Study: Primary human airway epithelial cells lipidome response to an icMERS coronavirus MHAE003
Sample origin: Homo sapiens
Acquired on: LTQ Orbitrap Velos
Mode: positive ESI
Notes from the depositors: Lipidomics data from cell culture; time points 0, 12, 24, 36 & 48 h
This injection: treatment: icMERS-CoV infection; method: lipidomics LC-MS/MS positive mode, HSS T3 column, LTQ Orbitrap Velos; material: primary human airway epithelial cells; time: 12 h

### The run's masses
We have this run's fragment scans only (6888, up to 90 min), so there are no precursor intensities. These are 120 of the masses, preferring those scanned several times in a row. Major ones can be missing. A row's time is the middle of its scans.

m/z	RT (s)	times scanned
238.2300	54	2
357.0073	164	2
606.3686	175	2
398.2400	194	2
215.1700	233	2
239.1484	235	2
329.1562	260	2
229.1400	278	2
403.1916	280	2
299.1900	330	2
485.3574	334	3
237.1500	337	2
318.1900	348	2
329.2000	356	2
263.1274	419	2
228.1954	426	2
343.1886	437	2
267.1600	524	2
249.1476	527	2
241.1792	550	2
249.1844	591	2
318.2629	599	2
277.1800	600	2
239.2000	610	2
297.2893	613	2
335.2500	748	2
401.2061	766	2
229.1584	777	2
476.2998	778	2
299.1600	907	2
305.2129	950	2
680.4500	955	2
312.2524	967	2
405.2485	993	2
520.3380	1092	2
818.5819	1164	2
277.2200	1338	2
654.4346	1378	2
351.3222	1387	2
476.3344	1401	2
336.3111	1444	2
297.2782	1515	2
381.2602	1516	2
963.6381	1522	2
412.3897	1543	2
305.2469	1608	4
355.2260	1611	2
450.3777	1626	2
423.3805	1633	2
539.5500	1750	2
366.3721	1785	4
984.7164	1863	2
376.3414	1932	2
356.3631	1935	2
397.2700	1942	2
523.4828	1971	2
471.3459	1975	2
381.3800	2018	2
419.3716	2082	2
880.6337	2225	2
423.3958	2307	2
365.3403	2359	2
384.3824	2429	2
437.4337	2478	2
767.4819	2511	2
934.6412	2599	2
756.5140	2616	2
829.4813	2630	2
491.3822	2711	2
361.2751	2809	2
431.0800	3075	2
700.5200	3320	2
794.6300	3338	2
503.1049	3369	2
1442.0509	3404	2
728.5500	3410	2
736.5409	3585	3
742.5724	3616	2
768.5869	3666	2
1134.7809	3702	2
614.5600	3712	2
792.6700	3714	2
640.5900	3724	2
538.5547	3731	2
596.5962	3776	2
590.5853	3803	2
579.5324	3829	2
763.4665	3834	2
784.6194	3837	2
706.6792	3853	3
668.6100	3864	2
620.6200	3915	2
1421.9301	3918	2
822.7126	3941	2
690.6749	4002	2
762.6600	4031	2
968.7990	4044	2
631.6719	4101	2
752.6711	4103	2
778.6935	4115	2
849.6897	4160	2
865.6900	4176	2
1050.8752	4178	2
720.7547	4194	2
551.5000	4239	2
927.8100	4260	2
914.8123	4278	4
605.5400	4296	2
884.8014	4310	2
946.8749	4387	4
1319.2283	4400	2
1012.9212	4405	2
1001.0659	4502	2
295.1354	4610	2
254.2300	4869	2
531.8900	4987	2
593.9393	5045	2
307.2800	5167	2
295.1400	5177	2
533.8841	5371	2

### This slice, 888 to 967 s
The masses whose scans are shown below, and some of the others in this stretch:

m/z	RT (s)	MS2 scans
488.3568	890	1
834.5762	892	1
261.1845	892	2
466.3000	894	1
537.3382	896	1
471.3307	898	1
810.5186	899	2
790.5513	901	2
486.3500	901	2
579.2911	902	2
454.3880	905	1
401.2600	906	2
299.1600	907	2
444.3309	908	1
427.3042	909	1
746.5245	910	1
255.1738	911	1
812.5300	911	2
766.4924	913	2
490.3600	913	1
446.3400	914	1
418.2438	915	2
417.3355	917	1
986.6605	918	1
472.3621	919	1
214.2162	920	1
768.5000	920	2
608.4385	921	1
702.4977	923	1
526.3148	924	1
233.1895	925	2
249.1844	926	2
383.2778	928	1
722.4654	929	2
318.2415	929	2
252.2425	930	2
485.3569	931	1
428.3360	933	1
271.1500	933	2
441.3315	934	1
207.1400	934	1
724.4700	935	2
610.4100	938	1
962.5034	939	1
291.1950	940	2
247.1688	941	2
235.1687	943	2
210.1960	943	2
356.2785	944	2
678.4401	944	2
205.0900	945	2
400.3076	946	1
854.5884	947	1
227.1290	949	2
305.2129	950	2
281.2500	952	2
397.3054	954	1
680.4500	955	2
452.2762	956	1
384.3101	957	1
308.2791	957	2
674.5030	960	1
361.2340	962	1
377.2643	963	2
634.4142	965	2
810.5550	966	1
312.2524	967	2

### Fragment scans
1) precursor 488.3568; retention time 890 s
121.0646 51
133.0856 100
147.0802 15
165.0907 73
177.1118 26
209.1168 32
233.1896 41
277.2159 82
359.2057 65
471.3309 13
[M+NH4]+ of C26H46O7, probably CC(C)(C)CC(C)(C)c1ccc(OCCOCCOCCOCCOCCOCCO)cc1. Likely class: Benzene and substituted derivatives.
Assigned peaks: 121.0646: C8H9O+; 147.0802: C10H11O+; 165.0907: C10H13O2+; 209.1168: C12H17O3+; 233.1896: C16H25O+ (*CCOc1ccc(C(C)(C)CC(C)(C)C)cc1); 359.2057: C18H31O7+ (*c1ccc(OCCOCCOCCOCCOCCOCCO)cc1); 471.3309: C26H47O7+ (loss of NH3)
Structure candidates for C26H46O7 [M+NH4]+, most likely first: CC(C)(C)CC(C)(C)c1ccc(OCCOCCOCCOCCOCCOCCO)cc1 (0.73); other (0.27)

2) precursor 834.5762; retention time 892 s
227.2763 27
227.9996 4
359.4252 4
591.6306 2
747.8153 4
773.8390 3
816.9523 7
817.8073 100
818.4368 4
Tentative composition C40H84NO16+. A better scan would help confirm this. Some main peaks are unassigned, so the spectrum may be mixed.

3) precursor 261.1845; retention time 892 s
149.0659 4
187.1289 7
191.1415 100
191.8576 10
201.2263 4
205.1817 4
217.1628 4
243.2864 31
Likely formula C17H24O2 ([M+H]+, ion C17H25O2+). A better scan would help confirm this.
Assigned peaks: 191.1415: C13H19O+ (loss of C4H6O)

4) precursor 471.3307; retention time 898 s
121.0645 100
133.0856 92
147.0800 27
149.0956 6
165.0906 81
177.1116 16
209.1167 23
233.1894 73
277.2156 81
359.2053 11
[M+H]+ of C26H46O7; best candidate, uncertain: CC(C)(C)CC(C)(C)c1ccc(OCCOCCOCCOCCOCCOCCO)cc1. Likely class: Benzene and substituted derivatives.
Assigned peaks: 121.0645: C8H9O+; 147.0800: C10H11O+; 149.0956: C10H13O+; 165.0906: C10H13O2+; 209.1167: C12H17O3+; 233.1894: C16H25O+; 277.2156: C18H29O2+; 359.2053: C18H31O7+
Structure candidates for C26H46O7 [M+H]+, most likely first: CC(C)(C)CC(C)(C)c1ccc(OCCOCCOCCOCCOCCOCCO)cc1 (0.67); other (0.33)

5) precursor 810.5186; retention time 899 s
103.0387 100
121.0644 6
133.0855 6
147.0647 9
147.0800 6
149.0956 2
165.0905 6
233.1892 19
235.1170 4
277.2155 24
Likely formula C40H72O15 ([M+NH4]+, ion C40H76NO15+). Likely class: Benzene and substituted derivatives.
Assigned peaks: 103.0387: C4H7O3+; 121.0644: C8H9O+; 133.0855: C6H13O3+; 147.0647: C6H11O4+; 147.0800: C10H11O+; 165.0905: C10H13O2+; 233.1892: C16H25O+; 277.2155: C18H29O2+
Structure candidates for C40H72O15 [M+NH4]+, most likely first: CCCCCCCCc1ccc(OCCOCCOCCOCCOCCOCCOCCOCCOCCOCCOCCOCCOCC(=O)O)cc1 (0.25); CC(C)(C)CC(C)(C)c1ccc(OCCOCCOCCOCCOCCOCCOCCOCCOCCOCCOCCOCCOCC(=O)O)cc1 (in silico) (0.13); other (0.62)

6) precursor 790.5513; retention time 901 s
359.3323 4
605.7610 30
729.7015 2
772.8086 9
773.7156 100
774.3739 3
The ion is C38H80NO15+. A better scan would help confirm this. Some main peaks are unassigned, so the spectrum may be mixed.

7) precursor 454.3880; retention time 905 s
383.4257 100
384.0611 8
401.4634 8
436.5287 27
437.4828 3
Tentative composition C27H52NO4+. A better scan would help confirm this. Some main peaks are unassigned, so the spectrum may be mixed.

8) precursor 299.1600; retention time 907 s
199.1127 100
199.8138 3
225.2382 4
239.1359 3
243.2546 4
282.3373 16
The ion is C12H28O6P+. A better scan would help confirm this. Some main peaks are unassigned, so the spectrum may be mixed.

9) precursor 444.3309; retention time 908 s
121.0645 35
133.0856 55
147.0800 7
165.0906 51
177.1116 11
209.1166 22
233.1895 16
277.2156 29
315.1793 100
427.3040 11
[M+NH4]+ of C24H42O6, probably CC(C)(C)CC(C)(C)c1ccc(OCCOCCOCCOCCOCCO)cc1. Likely class: Benzene and substituted derivatives.
Assigned peaks: 121.0645: C8H9O+; 147.0800: C10H11O+; 165.0906: C10H13O2+; 209.1166: C12H17O3+; 233.1895: C16H25O+ (*CCOc1ccc(C(C)(C)CC(C)(C)C)cc1); 315.1793: C16H27O6+ (*c1ccc(OCCOCCOCCOCCOCCO)cc1); 427.3040: C24H43O6+ (loss of NH3)
Structure candidates for C24H42O6 [M+NH4]+, most likely first: CC(C)(C)CC(C)(C)c1ccc(OCCOCCOCCOCCOCCO)cc1 (0.71); CCCCCC(C)(C)c1ccc(OCCOCCOCCOCCOCCO)cc1 (0.04); other (0.25)

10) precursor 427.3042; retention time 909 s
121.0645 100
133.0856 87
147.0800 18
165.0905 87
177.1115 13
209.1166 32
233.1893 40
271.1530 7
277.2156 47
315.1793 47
Appears at about the same time as scan 9, and the two masses fit one molecule, C24H42O6, as [M+NH4]+ there and [M+H]+ here. [M+H]+ of C24H42O6; best candidate, uncertain: CC(C)(C)CC(C)(C)c1ccc(OCCOCCOCCOCCOCCO)cc1. Likely class: Benzene and substituted derivatives.
Assigned peaks: 121.0645: C8H9O+; 147.0800: C10H11O+; 165.0905: C10H13O2+; 209.1166: C12H17O3+; 233.1893: C16H25O+; 271.1530: C14H23O5+; 277.2156: C18H29O2+; 315.1793: C16H27O6+
Structure candidates for C24H42O6 [M+H]+, most likely first: CC(C)(C)CC(C)(C)c1ccc(OCCOCCOCCOCCOCCO)cc1 (0.69); CCCCCC(C)(C)c1ccc(OCCOCCOCCOCCOCCO)cc1 (0.04); other (0.27)

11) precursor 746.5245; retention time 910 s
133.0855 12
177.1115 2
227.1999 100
[M+NH4]+ of C36H72O14; a weak lead is CCCCCCCCCCCC(=O)OCCOCCOCCOCCOCCOCCOCCOCCOCCOCCOCCOCCO or something close to it. Likely class: Fatty Acyls.
Assigned peaks: 133.0855: C6H13O3+; 227.1999: C14H27O2+

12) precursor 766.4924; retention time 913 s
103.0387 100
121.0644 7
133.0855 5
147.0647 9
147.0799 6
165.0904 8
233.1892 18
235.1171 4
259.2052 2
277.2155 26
Likely formula C38H68O14 ([M+NH4]+, ion C38H72NO14+).
Assigned peaks: 103.0387: C4H7O3+; 121.0644: C8H9O+; 133.0855: C6H13O3+; 147.0647: C6H11O4+; 147.0799: C10H11O+; 165.0904: C10H13O2+; 233.1892: C16H25O+; 235.1171: C10H19O6+; 277.2155: C18H29O2+
Structure candidates for C38H68O14 [M+NH4]+, most likely first: CCCCCCCCc1ccc(OCCOCCOCCOCCOCCOCCOCCOCCOCCOCCOCCOCC(=O)O)cc1 (0.20); CC(C)(C)CC(C)(C)c1ccc(OCCOCCOCCOCCOCCOCCOCCOCCOCCOCCOCCOCC(=O)O)cc1 (in silico) (0.13); other (0.67)

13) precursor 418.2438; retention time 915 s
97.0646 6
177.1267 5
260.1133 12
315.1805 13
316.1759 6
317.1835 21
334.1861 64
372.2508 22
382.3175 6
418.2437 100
Likely formula C21H31N5O4 ([M+H]+, ion C21H32N5O4+).
Assigned peaks: 97.0646: C6H9O+; 177.1267: C12H17O+; 260.1133: C12H14N5O2+; 315.1805: C17H23N4O2+; 316.1759: C16H22N5O2+; 334.1861: C16H24N5O3+ (loss of C5H8O); 418.2437: precursor

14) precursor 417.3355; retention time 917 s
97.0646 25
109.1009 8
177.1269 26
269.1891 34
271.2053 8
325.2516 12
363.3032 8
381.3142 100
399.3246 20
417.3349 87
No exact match. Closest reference: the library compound, CC(CCCC(C)C1CCC2C3C(O)CC4=CC(=O)CCC4(C)C3CCC12C)C(=O)O ([M+H]+ 431.3156), shifted by -13.9793 (+H2 -O). So [M+H]+ of C27H44O3. Treat the relationship as a lead only.
Assigned peaks: 97.0646: C6H9O+; 109.1009: C8H13+; 177.1269: C12H17O+; 271.2053: C19H27O+; 363.3032: C27H39+ (loss of 3 H2O); 381.3142: C27H41O+ (loss of 2 H2O); 399.3246: C27H43O2+ (loss of H2O); 417.3349: precursor

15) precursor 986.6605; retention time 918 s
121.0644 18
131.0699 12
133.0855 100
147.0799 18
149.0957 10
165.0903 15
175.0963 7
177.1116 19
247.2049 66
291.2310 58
[M+NH4]+ of C49H92O18; best candidate, uncertain: CCCCCCCCCc1ccc(OCCOCCOCCOCCOCCOCCOCCOCCOCCOCCOCCOCCOCCOCCOCCOCCOCCO)cc1.
Assigned peaks: 121.0644: C8H9O+; 131.0699: C6H11O3+; 133.0855: C6H13O3+; 147.0799: C10H11O+; 149.0957: C10H13O+; 165.0903: C10H13O2+; 175.0963: C8H15O4+; 177.1116: C8H17O4+; 247.2049: C17H27O+; 291.2310: C19H31O2+
Structure candidates for C49H92O18 [M+NH4]+, most likely first: CCCCCCCCCc1ccc(OCCOCCOCCOCCOCCOCCOCCOCCOCCOCCOCCOCCOCCOCCOCCOCCOCCO)cc1 (0.60); other (0.40)

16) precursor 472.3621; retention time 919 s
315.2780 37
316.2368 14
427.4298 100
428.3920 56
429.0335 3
Tentative composition C26H50NO6+. A better scan would help confirm this. Some main peaks are unassigned, so the spectrum may be mixed.

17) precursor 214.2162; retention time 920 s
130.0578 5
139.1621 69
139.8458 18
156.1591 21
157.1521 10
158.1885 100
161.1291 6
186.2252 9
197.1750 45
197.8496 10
Tentative composition C13H28NO+. A better scan would help confirm this. Some main peaks are unassigned, so the spectrum may be mixed.

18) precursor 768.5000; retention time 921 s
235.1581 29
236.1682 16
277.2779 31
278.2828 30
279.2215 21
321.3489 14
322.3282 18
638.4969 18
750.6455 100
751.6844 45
Tentative composition C38H75NO12P+.

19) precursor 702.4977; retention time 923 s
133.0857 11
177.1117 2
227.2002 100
Likely CCCCCCCCCCCC(=O)OCCOCCOCCOCCOCCOCCOCCOCCOCCOCCOCCO or a close isomer (C34H68O13, [M+NH4]+). Likely class: Fatty Acyls.
Assigned peaks: 133.0857: C6H13O3+; 227.2002: C14H27O2+

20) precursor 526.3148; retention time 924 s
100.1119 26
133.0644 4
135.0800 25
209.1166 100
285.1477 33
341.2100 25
The ion is C31H44NO6+. Likely class: Benzene and substituted derivatives.
Assigned peaks: 133.0644: C9H9O+; 135.0800: C9H11O+; 209.1166: C12H17O3+; 285.1477: C18H21O3+; 341.2100: C22H29O3+

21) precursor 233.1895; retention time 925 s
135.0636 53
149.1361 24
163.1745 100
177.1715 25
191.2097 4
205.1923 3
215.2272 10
The ion is C16H25O+. A better scan would help confirm this. Some main peaks are unassigned, so the spectrum may be mixed.

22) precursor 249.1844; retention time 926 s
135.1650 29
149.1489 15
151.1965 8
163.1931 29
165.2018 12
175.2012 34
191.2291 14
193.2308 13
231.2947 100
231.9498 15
The ion is C16H25O2+. A better scan would help confirm this. Some main peaks are unassigned, so the spectrum may be mixed.

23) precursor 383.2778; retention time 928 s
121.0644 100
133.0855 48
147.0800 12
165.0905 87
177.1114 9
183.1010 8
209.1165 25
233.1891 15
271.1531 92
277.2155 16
[M+H]+ of C22H38O5, probably Triton X-45(n=4), CC(C)(C)CC(C)(C)c1ccc(OCCOCCOCCOCCO)cc1. Likely class: Benzene and substituted derivatives.
Assigned peaks: 121.0644: C8H9O+; 147.0800: C10H11O+; 165.0905: C10H13O2+; 183.1010: C10H15O3+; 209.1165: C12H17O3+; 233.1891: C16H25O+ (*CCOc1ccc(C(C)(C)CC(C)(C)C)cc1); 271.1531: C14H23O5+ (*c1ccc(OCCOCCOCCOCCO)cc1); 277.2155: C18H29O2+ (*CCOCCOc1ccc(C(C)(C)CC(C)(C)C)cc1)
Structure candidates for C22H38O5 [M+H]+, most likely first: Triton X-45(n=4), CC(C)(C)CC(C)(C)c1ccc(OCCOCCOCCOCCO)cc1 (0.75); other (0.25)

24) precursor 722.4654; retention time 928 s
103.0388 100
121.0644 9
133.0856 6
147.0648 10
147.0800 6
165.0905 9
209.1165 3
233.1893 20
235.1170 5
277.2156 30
[M+NH4]+ of C36H64O13; best candidate, uncertain: CC(C)(C)CC(C)(C)c1ccc(OCCOCCOCCOCCOCCOCCOCCOCCOCCOCCOCC(=O)O)cc1.
Assigned peaks: 103.0388: C4H7O3+; 121.0644: C8H9O+; 133.0856: C6H13O3+; 147.0648: C6H11O4+; 147.0800: C10H11O+; 165.0905: C10H13O2+; 233.1893: C16H25O+; 235.1170: C10H19O6+; 277.2156: C18H29O2+
Structure candidates for C36H64O13 [M+NH4]+, most likely first: CC(C)(C)CC(C)(C)c1ccc(OCCOCCOCCOCCOCCOCCOCCOCCOCCOCCOCC(=O)O)cc1 (0.54); CCCCCCCCc1ccc(OCCOCCOCCOCCOCCOCCOCCOCCOCCOCCOCC(=O)O)cc1 (0.14); other (0.32)

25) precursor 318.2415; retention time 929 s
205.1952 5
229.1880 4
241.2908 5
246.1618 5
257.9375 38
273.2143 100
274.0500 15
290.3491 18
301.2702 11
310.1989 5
Tentative composition C20H32NO2+. Some main peaks are unassigned, so the spectrum may be mixed.

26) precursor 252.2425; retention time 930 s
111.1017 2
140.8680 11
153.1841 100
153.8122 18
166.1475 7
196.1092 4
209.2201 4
The ion is C15H30N3+. A better scan would help confirm this. Some main peaks are unassigned, so the spectrum may be mixed.

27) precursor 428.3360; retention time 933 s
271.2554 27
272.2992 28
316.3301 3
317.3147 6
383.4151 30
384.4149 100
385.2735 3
Tentative composition C24H46NO5+. A better scan would help confirm this. Some main peaks are unassigned, so the spectrum may be mixed.

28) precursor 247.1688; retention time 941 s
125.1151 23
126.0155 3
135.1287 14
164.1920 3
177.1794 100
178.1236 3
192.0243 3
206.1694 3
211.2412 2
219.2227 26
The ion is C16H23O2+. A better scan would help confirm this. Some main peaks are unassigned, so the spectrum may be mixed.

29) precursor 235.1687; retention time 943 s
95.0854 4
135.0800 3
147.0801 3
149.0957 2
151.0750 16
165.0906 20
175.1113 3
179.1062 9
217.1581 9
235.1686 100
Level 3: related to the [M+H]+ ion of Cashmeran, CC1C(C)(C)C2=C(C(=O)CCC2)C1(C)C, with +CO (+27.9949 Da). Formula C15H22O2, [M+H]+. The scaffold is a hypothesis.
Assigned peaks: 95.0854: C7H11+; 135.0800: C9H11O+; 147.0801: C10H11O+ (loss of C5H12O); 149.0957: C10H13O+ (loss of C5H10O); 151.0750: C9H11O2+ (loss of C6H12); 165.0906: C10H13O2+ (loss of C5H10); 175.1113: C12H15O+ (loss of C3H8O); 179.1062: C11H15O2+ (loss of C4H8); 217.1581: C15H21O+ (loss of H2O); 235.1686: precursor

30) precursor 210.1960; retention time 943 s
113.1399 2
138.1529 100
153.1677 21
The ion is C12H24N3+. A better scan would help confirm this. Some main peaks are unassigned, so the spectrum may be mixed.

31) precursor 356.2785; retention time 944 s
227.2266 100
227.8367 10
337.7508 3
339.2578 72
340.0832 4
The ion is C20H38NO4+. A better scan would help confirm this.

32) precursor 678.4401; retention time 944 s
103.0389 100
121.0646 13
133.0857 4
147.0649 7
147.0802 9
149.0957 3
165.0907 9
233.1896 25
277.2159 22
Likely formula C34H60O12 ([M+NH4]+, ion C34H64NO12+).
Assigned peaks: 103.0389: C4H7O3+; 121.0646: C8H9O+; 147.0649: C6H11O4+; 147.0802: C10H11O+; 165.0907: C10H13O2+; 233.1896: C16H25O+; 277.2159: C18H29O2+
Structure candidates for C34H60O12 [M+NH4]+, most likely first: CC(C)(C)CC(C)(C)c1ccc(OCCOCCOCCOCCOCCOCCOCCOCCOCCOCC(=O)O)cc1 (in silico) (0.14); CCCCCCCCc1ccc(OCCOCCOCCOCCOCCOCCOCCOCCOCCOCC(=O)O)cc1 (0.14); other (0.72)

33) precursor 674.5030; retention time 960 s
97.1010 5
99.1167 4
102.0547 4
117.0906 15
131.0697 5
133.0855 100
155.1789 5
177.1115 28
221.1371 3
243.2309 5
[M+NH4]+ of C33H68O12; a weak lead is CCCCCCCCCCCOCCOCCOCCOCCOCCOCCOCCOCCOCCOCCOCCO or something close to it. Likely class: Organooxygen compounds.
Assigned peaks: 97.1010: C7H13+; 117.0906: C6H13O2+; 131.0697: C6H11O3+; 133.0855: C6H13O3+; 155.1789: C11H23+; 177.1115: C8H17O4+; 243.2309: C15H31O2+

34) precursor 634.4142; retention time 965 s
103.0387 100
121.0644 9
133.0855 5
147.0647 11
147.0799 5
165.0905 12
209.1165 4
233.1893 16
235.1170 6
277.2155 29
Likely formula C32H56O11 ([M+NH4]+, ion C32H60NO11+).
Assigned peaks: 103.0387: C4H7O3+; 121.0644: C8H9O+; 133.0855: C6H13O3+; 147.0647: C6H11O4+; 147.0799: C10H11O+; 165.0905: C10H13O2+; 209.1165: C12H17O3+; 233.1893: C16H25O+; 235.1170: C10H19O6+; 277.2155: C18H29O2+
Structure candidates for C32H56O11 [M+NH4]+, most likely first: CC(C)(C)CC(C)(C)c1ccc(OCCOCCOCCOCCOCCOCCOCCOCCOCC(=O)O)cc1 (in silico) (0.16); CCCCCCCCc1ccc(OCCOCCOCCOCCOCCOCCOCCOCCOCC(=O)O)cc1 (0.07); CCCCCCCCc1ccccc1OCCOCCOCCOCCOCCOCCOCCOCCOCC(=O)O (0.04); other (0.73)

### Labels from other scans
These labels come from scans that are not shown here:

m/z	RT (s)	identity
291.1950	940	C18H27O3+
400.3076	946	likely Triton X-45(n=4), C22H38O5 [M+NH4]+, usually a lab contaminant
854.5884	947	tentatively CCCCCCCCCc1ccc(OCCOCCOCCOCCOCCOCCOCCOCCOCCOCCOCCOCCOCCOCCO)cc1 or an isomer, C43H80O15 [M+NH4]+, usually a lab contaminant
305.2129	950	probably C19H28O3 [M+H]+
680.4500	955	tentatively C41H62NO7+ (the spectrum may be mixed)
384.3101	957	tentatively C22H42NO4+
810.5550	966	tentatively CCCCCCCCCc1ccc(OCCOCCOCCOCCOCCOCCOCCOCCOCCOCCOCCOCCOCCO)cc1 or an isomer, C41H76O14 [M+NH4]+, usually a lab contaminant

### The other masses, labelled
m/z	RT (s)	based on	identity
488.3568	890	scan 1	likely CC(C)(C)CC(C)(C)c1ccc(OCCOCCOCCOCCOCCOCCO)cc1, C26H46O7 [M+NH4]+, usually a lab contaminant
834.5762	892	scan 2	tentatively C40H84NO16+ (the spectrum may be mixed)
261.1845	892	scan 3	probably C17H24O2 [M+H]+
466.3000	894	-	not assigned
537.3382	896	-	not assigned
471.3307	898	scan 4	tentatively CC(C)(C)CC(C)(C)c1ccc(OCCOCCOCCOCCOCCOCCO)cc1, C26H46O7 [M+H]+, usually a lab contaminant
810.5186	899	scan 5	probably C40H72O15 [M+NH4]+, in a PEG-type series, so probably a contaminant
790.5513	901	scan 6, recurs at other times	probably C38H80NO15+ (the spectrum may be mixed) (perhaps background, or a peak's tail)
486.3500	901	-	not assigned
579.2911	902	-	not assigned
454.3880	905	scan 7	tentatively C27H52NO4+ (the spectrum may be mixed)
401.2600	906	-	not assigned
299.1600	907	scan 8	probably C12H28O6P+ (the spectrum may be mixed)
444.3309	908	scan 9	likely CC(C)(C)CC(C)(C)c1ccc(OCCOCCOCCOCCOCCO)cc1, C24H42O6 [M+NH4]+, usually a lab contaminant
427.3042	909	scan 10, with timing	probably [M+H]+ of the molecule that gives 444.3309 (likely CC(C)(C)CC(C)(C)c1ccc(OCCOCCOCCOCCOCCO)cc1), usually a lab contaminant
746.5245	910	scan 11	tentatively CCCCCCCCCCCC(=O)OCCOCCOCCOCCOCCOCCOCCOCCOCCOCCOCCOCCO or an isomer, C36H72O14 [M+NH4]+, usually a lab contaminant
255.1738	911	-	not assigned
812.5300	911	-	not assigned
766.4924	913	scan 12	probably C38H68O14 [M+NH4]+, in a PEG-type series, so probably a contaminant
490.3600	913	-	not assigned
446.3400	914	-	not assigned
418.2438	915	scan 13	probably C21H31N5O4 [M+H]+
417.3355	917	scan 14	probably C27H44O3 [M+H]+
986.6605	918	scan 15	tentatively CCCCCCCCCc1ccc(OCCOCCOCCOCCOCCOCCOCCOCCOCCOCCOCCOCCOCCOCCOCCOCCOCCO)cc1, C49H92O18 [M+NH4]+, usually a lab contaminant
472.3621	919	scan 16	tentatively C26H50NO6+ (the spectrum may be mixed)
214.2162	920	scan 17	tentatively C13H28NO+ (the spectrum may be mixed)
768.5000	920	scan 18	tentatively C38H75NO12P+
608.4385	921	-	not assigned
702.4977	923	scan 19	likely CCCCCCCCCCCC(=O)OCCOCCOCCOCCOCCOCCOCCOCCOCCOCCOCCO or an isomer, C34H68O13 [M+NH4]+, usually a lab contaminant
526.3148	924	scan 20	C31H44NO6+
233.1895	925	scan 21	probably C16H25O+ (the spectrum may be mixed)
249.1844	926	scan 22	probably C16H25O2+ (the spectrum may be mixed)
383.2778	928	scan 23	likely Triton X-45(n=4), C22H38O5 [M+H]+, usually a lab contaminant
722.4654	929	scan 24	tentatively CC(C)(C)CC(C)(C)c1ccc(OCCOCCOCCOCCOCCOCCOCCOCCOCCOCCOCC(=O)O)cc1, C36H64O13 [M+NH4]+, usually a lab contaminant
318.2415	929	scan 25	tentatively C20H32NO2+ (the spectrum may be mixed)
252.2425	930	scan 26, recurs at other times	probably C15H30N3+ (the spectrum may be mixed) (perhaps background, or a peak's tail)
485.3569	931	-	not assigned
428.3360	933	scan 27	tentatively C24H46NO5+ (the spectrum may be mixed)
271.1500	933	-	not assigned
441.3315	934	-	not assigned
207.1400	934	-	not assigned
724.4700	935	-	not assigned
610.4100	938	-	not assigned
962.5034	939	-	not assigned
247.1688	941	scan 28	probably C16H23O2+ (the spectrum may be mixed)
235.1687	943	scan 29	probably C15H22O2 [M+H]+
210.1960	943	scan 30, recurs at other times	probably C12H24N3+ (the spectrum may be mixed) (perhaps background, or a peak's tail)
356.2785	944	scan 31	probably C20H38NO4+
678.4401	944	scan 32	probably C34H60O12 [M+NH4]+, in a PEG-type series, so probably a contaminant
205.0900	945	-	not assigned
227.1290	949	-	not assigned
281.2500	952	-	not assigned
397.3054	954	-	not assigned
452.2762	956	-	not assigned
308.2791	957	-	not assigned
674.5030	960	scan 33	tentatively CCCCCCCCCCCOCCOCCOCCOCCOCCOCCOCCOCCOCCOCCOCCO or an isomer, C33H68O12 [M+NH4]+, usually a lab contaminant
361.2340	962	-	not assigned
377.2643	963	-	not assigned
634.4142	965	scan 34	probably C32H56O11 [M+NH4]+, in a PEG-type series, so probably a contaminant
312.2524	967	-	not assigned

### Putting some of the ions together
- At 908 s, 2 masses probably come from one molecule, likely CC(C)(C)CC(C)(C)c1ccc(OCCOCCOCCOCCOCCO)cc1 (C24H42O6), usually a lab contaminant: 444.3309 [M+NH4]+ and 427.3042 [M+H]+.